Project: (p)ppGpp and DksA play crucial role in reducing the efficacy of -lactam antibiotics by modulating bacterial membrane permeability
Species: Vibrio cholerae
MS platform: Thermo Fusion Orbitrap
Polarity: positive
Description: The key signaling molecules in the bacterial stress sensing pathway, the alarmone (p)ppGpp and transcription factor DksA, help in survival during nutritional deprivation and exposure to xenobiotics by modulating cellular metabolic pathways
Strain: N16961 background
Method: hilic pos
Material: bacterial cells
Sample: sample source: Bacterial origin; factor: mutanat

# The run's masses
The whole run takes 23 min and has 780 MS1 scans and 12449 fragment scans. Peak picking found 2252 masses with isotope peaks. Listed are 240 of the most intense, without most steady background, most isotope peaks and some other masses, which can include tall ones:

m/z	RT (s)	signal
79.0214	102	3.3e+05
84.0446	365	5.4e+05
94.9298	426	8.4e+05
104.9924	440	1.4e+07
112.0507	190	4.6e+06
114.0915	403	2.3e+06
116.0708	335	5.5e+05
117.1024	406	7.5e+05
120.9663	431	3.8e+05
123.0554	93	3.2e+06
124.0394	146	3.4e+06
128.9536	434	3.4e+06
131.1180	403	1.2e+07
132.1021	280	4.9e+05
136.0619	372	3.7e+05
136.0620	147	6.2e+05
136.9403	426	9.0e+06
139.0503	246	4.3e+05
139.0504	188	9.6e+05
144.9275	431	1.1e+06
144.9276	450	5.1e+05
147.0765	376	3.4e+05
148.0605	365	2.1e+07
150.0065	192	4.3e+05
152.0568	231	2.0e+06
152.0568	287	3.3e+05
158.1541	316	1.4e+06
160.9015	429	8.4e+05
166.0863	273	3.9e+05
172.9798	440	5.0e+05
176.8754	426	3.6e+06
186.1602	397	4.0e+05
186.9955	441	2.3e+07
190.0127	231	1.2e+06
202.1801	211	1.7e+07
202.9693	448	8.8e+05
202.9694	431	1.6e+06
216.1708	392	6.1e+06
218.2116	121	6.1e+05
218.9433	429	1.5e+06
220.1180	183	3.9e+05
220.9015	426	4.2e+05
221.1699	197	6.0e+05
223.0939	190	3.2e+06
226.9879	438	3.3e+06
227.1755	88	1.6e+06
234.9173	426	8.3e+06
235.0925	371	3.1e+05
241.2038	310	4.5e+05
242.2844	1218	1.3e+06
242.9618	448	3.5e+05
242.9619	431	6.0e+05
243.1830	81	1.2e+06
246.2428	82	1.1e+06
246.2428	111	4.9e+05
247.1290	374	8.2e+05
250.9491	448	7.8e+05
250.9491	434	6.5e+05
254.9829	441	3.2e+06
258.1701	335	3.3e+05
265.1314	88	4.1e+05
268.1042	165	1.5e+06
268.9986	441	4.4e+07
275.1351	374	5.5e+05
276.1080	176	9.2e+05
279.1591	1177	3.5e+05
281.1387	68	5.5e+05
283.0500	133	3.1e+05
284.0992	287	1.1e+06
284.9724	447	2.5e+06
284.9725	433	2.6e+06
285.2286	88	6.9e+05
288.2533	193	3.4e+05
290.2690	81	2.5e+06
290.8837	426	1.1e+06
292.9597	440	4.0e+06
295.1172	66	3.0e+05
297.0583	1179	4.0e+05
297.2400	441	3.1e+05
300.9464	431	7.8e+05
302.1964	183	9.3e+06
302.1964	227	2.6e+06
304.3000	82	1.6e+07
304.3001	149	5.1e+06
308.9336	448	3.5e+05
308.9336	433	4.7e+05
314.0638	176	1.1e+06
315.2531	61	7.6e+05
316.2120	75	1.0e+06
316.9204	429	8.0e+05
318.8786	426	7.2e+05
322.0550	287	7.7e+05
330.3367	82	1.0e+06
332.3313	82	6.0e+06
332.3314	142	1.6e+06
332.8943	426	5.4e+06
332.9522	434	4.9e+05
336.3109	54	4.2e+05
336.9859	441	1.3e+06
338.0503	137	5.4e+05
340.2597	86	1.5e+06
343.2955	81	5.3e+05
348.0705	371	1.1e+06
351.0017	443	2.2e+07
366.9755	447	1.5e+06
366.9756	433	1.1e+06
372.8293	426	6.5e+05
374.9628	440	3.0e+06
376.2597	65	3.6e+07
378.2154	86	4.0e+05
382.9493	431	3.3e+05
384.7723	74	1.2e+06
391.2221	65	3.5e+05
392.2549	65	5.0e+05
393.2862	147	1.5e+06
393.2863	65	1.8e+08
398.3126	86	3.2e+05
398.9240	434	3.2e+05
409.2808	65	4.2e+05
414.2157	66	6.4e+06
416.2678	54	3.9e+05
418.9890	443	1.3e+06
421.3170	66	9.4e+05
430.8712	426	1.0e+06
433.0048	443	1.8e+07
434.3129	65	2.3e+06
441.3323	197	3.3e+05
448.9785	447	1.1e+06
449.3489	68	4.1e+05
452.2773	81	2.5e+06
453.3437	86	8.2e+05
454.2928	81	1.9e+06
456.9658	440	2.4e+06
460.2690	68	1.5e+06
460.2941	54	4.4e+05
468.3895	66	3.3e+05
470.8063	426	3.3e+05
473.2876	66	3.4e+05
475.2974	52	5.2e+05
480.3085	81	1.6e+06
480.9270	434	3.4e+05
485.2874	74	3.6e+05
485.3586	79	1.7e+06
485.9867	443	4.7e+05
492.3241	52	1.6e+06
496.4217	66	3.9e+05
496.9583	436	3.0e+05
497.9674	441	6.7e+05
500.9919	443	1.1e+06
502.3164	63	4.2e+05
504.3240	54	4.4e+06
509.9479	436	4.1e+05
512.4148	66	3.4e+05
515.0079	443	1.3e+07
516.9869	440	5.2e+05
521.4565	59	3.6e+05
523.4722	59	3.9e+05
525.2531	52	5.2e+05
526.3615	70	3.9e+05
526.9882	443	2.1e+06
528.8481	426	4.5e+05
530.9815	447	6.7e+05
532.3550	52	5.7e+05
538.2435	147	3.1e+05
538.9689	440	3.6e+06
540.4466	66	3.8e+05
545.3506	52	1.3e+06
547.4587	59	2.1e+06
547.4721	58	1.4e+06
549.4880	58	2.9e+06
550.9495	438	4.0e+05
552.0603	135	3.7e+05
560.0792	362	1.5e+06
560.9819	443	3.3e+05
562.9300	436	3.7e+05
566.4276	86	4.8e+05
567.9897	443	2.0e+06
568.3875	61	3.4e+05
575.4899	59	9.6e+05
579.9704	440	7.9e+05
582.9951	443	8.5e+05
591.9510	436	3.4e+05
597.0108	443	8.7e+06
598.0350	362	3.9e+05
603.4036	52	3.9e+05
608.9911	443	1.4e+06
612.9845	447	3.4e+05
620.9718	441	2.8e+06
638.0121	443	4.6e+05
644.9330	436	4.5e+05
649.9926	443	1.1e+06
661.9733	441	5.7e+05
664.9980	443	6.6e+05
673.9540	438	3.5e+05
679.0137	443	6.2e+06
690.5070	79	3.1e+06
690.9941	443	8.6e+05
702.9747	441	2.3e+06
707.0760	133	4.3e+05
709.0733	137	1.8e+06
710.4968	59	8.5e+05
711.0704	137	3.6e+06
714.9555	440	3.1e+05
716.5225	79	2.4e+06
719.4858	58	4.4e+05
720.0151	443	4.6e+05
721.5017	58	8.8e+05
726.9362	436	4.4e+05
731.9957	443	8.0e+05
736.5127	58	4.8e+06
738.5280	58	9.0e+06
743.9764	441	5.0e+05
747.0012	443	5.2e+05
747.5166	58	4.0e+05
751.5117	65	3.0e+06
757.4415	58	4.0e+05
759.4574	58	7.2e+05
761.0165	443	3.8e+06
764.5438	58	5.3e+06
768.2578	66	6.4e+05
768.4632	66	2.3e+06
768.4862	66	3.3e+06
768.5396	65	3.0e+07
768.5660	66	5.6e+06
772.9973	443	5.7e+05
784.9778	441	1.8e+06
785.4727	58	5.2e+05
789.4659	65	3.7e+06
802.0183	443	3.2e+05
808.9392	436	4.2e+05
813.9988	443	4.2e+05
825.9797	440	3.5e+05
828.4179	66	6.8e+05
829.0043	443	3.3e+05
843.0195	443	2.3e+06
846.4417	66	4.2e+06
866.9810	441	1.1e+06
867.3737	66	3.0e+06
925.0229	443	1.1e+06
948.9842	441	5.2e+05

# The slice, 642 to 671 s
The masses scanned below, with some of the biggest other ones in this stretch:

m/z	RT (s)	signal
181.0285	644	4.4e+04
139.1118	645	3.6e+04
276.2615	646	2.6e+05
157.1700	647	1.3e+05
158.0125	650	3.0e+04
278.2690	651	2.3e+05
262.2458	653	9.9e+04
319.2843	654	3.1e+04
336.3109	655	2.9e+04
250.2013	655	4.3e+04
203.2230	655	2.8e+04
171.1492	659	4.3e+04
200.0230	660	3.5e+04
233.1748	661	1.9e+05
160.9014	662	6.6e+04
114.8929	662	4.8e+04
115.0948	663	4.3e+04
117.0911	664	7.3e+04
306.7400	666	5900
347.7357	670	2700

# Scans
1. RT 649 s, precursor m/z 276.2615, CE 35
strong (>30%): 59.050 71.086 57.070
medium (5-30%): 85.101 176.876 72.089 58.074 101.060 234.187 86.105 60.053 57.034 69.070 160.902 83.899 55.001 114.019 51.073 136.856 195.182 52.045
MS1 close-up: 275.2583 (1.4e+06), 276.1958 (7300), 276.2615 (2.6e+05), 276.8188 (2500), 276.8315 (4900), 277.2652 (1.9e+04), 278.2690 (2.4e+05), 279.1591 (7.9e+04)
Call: C16H35O3+; most likely C16H34O3 as [M+H]+. No structure assigned. What was isolated is the M+1 isotope of that ion.

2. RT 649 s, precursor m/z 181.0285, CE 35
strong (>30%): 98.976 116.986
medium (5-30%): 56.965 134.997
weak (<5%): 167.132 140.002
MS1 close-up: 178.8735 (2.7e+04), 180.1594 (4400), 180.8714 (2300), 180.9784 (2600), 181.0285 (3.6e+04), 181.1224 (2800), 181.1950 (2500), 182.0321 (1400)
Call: Reads as inorganic or metal-containing ion.

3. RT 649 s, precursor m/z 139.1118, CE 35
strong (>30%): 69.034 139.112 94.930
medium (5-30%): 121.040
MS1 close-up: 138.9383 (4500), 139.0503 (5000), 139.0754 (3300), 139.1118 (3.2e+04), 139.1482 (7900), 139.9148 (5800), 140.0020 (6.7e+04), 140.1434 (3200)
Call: C9H15O+; most likely C9H14O as [M+H]+. No structure assigned.
Peak assignments:
  69.034 C4H5O+ (C5H10 lost)
  139.112 C9H15O+ (precursor)
Possible structures for C9H14O [M+H]+ (probability):
  Isophorone, CC1=CC(=O)CC(C)(C)C1 (0.28)
  2-pentylfuran, CCCCCc1ccco1 (0.09)
  none of these (0.63)

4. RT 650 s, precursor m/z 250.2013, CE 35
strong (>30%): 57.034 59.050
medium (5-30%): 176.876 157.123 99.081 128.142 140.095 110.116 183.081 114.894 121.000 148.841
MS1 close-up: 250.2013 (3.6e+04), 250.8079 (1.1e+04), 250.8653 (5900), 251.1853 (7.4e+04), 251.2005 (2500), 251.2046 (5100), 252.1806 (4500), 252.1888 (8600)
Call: Tentative composition C12H28NO4+.
Peak assignments:
  57.034 C3H5O+
  59.050 C3H7O+
  99.081 C6H11O+
  157.123 C9H17O2+
Possible structures for C12H24O4 [M+NH4]+ (probability):
  C=CCOCC(C)OCC(C)OCC(C)O (0.31)
  2-[2-(2-prop-2-enoxypropoxy)propoxy]propan-1-ol, C=CCOC(C)COC(C)COC(C)CO (0.05)
  none of these (0.64)

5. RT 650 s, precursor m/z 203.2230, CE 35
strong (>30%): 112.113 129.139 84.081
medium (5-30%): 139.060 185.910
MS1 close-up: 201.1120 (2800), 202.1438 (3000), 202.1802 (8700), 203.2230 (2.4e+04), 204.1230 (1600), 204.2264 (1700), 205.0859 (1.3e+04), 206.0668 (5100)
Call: [M+H]+ of C10H26N4, probably Spermine, NCCCNCCCCNCCCN. Some main peaks are unassigned, so the spectrum may be mixed.

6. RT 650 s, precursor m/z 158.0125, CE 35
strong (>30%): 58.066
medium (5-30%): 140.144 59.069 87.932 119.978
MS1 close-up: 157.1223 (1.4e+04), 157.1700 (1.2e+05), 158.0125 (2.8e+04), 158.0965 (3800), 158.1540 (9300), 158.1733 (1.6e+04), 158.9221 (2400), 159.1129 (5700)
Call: No confident formula. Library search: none. The spectrum may be mixed.

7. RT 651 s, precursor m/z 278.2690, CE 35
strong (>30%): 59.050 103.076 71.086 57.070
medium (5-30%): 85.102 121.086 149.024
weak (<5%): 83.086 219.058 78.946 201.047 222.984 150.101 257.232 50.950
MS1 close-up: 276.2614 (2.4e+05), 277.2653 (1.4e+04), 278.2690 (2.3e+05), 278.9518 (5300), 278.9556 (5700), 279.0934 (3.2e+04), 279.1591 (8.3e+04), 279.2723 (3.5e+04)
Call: Tentatively 1-[2-(2-methoxyethoxy)ethoxy]decane, CCCCCCCCCCOCCOCCOC or a related isomer (C15H32O3, [M+NH4]+). Likely class: Organooxygen compounds.
Peak assignments:
  57.070 C4H9+
  59.050 C3H7O+
  71.086 C5H11+
  85.102 C6H13+
  103.076 C5H11O2+
  121.086 C5H13O3+

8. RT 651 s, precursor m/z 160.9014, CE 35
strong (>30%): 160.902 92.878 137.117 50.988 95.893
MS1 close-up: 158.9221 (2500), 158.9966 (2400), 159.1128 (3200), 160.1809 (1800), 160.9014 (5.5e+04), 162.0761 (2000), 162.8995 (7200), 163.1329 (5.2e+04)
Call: Reads as inorganic or metal-containing ion. A better scan would help confirm this.

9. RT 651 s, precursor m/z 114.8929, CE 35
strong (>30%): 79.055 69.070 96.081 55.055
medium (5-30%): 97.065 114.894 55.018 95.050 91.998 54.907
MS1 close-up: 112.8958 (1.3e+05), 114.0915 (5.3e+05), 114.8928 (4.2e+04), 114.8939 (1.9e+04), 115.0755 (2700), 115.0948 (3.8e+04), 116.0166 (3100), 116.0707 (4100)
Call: No confident formula. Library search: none. The spectrum may be mixed.

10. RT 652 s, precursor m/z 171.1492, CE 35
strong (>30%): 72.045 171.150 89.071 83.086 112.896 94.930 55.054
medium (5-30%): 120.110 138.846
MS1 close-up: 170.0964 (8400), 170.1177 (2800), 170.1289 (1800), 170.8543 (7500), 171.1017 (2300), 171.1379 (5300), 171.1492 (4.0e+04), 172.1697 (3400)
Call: Tentatively 3-Cyclohexyl-1,1-dimethylurea, CN(C)C(=O)NC1CCCCC1 (C9H18N2O, [M+H]+).
Peak assignments:
  55.054 C4H7+
  72.045 C3H6NO+ (C6H13N lost)
  83.086 C6H11+ (C3H8N2O lost)
  89.071 C3H9N2O+ (C6H10 lost)
  171.150 C9H19N2O+ (precursor)
Possible structures for C9H18N2O [M+H]+ (probability):
  3-Cyclohexyl-1,1-dimethylurea, CN(C)C(=O)NC1CCCCC1 (0.60)
  N,N,4,4,6-pentamethyl-5,6-dihydro-1,3-oxazin-2-amine, CC1CC(C)(C)N=C(N(C)C)O1 (0.05)
  none of these (0.35)

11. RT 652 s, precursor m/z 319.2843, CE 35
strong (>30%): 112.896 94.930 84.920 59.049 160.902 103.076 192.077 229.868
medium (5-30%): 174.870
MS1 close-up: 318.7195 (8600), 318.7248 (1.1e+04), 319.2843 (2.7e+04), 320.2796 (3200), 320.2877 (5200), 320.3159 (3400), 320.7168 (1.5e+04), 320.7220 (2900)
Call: Tentative composition C18H39O4+. This ion alone may not settle the call. Some main peaks are unassigned, so the spectrum may be mixed.

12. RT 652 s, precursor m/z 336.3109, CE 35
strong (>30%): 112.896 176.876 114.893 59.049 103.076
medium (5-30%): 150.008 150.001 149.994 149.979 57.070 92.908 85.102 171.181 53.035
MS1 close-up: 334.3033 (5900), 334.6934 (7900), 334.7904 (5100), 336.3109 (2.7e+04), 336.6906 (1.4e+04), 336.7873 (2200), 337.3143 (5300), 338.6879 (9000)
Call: C18H42NO4+; most likely C18H38O4 as [M+NH4]+. No structure assigned. Some main peaks are unassigned, so the spectrum may be mixed.

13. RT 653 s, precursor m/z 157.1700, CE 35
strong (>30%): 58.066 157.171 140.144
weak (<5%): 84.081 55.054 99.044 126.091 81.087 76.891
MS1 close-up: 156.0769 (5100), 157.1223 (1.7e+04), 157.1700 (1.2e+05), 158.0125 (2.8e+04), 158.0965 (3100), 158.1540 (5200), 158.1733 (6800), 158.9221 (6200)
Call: Tentatively 4-Amino-2,2,6,6-tetramethylpyridine, CC1(C)CC(N)CC(C)(C)N1 (C9H20N2, [M+H]+). Likely class: Piperidines.
Peak assignments:
  58.066 C3H8N+ (C6H13N lost)
  140.144 C9H18N+ (NH3 lost)
  157.171 C9H21N2+ (precursor)
Possible structures for C9H20N2 [M+H]+ (probability):
  4-Amino-2,2,6,6-tetramethylpyridine, CC1(C)CC(N)CC(C)(C)N1 (0.66)
  none of these (0.34)

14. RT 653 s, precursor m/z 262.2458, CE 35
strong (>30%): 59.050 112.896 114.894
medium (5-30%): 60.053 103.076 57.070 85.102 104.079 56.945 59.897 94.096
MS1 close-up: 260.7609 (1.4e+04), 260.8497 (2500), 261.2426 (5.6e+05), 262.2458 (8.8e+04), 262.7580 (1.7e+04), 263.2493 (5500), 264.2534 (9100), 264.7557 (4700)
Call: Ion formula C15H33O3+; adduct and structure open. What was isolated is the M+1 isotope of that ion.

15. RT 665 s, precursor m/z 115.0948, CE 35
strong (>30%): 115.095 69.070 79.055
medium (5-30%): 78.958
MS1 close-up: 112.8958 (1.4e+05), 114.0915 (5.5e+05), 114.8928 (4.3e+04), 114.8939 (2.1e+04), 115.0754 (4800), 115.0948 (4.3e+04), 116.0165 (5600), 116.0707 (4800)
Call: Ion formula C6H12NO+; adduct and structure open. What was isolated is the M+1 isotope of that ion. The spectrum may be mixed.

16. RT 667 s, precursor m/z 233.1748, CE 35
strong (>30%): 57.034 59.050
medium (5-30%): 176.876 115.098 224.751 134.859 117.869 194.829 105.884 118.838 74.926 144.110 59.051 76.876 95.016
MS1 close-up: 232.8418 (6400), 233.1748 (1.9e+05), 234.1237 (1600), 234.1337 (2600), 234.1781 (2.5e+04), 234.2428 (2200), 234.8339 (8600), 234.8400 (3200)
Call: Ion formula C12H25O4+; adduct and structure open. A better scan would help confirm this.
Peak assignments:
  57.034 C3H5O+
  59.050 C3H7O+

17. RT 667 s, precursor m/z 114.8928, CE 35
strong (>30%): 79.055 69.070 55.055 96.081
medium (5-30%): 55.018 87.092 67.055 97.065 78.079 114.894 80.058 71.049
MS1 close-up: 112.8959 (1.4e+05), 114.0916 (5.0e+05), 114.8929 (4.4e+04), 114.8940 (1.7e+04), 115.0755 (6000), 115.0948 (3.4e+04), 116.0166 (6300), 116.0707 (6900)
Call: No confident formula. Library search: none. The spectrum may be mixed.

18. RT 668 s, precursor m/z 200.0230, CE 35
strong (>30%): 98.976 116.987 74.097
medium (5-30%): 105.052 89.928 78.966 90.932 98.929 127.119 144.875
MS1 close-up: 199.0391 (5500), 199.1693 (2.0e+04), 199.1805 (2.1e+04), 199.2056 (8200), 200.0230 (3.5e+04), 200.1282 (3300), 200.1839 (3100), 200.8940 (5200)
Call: Reads as inorganic or metal-containing ion.

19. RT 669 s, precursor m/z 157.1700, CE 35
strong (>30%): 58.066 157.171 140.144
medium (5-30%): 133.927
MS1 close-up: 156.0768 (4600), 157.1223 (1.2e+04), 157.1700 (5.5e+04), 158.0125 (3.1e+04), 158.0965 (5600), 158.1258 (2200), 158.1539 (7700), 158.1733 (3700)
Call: C9H21N2+; most likely C9H20N2 as [M+H]+. No structure assigned.
Peak assignments:
  58.066 C3H8N+ (C6H13N lost)
  140.144 C9H18N+ (NH3 lost)
  157.171 C9H21N2+ (precursor)

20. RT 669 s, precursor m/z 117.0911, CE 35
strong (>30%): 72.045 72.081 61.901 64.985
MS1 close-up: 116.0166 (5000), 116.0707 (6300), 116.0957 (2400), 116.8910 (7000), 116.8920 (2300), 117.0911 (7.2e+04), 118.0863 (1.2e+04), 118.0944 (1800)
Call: C6H13O2+; most likely C6H12O2 as [M+H]+. No structure assigned. Some main peaks are unassigned, so the spectrum may be mixed.

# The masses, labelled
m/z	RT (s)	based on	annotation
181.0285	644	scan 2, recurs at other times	probably an inorganic or metal-containing ion (perhaps background, or a peak's tail)
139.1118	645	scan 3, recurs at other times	probably C9H14O [M+H]+ (perhaps background, or a peak's tail)
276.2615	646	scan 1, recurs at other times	perhaps an isotope peak of C16H35O3+ (perhaps background, or a peak's tail)
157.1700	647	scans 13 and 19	tentatively 4-Amino-2,2,6,6-tetramethylpyridine, C9H20N2 [M+H]+, usually a lab contaminant
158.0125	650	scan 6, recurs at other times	unassigned (perhaps background, or a peak's tail)
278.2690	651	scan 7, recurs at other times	tentatively 1-[2-(2-methoxyethoxy)ethoxy]decane or an isomer, C15H32O3 [M+NH4]+, usually a lab contaminant (perhaps background, or a peak's tail)
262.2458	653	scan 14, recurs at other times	perhaps an isotope peak of C15H33O3+ (perhaps background, or a peak's tail)
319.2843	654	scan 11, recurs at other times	tentatively C18H39O4+ (the spectrum may be mixed) (perhaps background, or a peak's tail)
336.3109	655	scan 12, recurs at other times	probably C18H38O4 [M+NH4]+ (the spectrum may be mixed) (perhaps background, or a peak's tail)
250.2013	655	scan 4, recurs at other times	tentatively C12H28NO4+ (perhaps background, or a peak's tail)
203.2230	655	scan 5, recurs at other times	likely Spermine, C10H26N4 [M+H]+ (the spectrum may be mixed) (perhaps background, or a peak's tail)
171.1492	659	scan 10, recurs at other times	tentatively 3-Cyclohexyl-1,1-dimethylurea, C9H18N2O [M+H]+ (perhaps background, or a peak's tail)
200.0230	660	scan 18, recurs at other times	probably an inorganic or metal-containing ion (perhaps background, or a peak's tail)
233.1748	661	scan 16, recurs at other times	probably C12H25O4+ (perhaps background, or a peak's tail)
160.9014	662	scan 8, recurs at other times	probably an inorganic or metal-containing ion (perhaps background, or a peak's tail)
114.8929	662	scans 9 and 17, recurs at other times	unassigned (perhaps background, or a peak's tail)
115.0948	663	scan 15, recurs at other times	perhaps an isotope peak of C6H12NO+ (perhaps background, or a peak's tail)
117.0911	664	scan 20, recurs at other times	probably C6H12O2 [M+H]+ (the spectrum may be mixed) (perhaps background, or a peak's tail)
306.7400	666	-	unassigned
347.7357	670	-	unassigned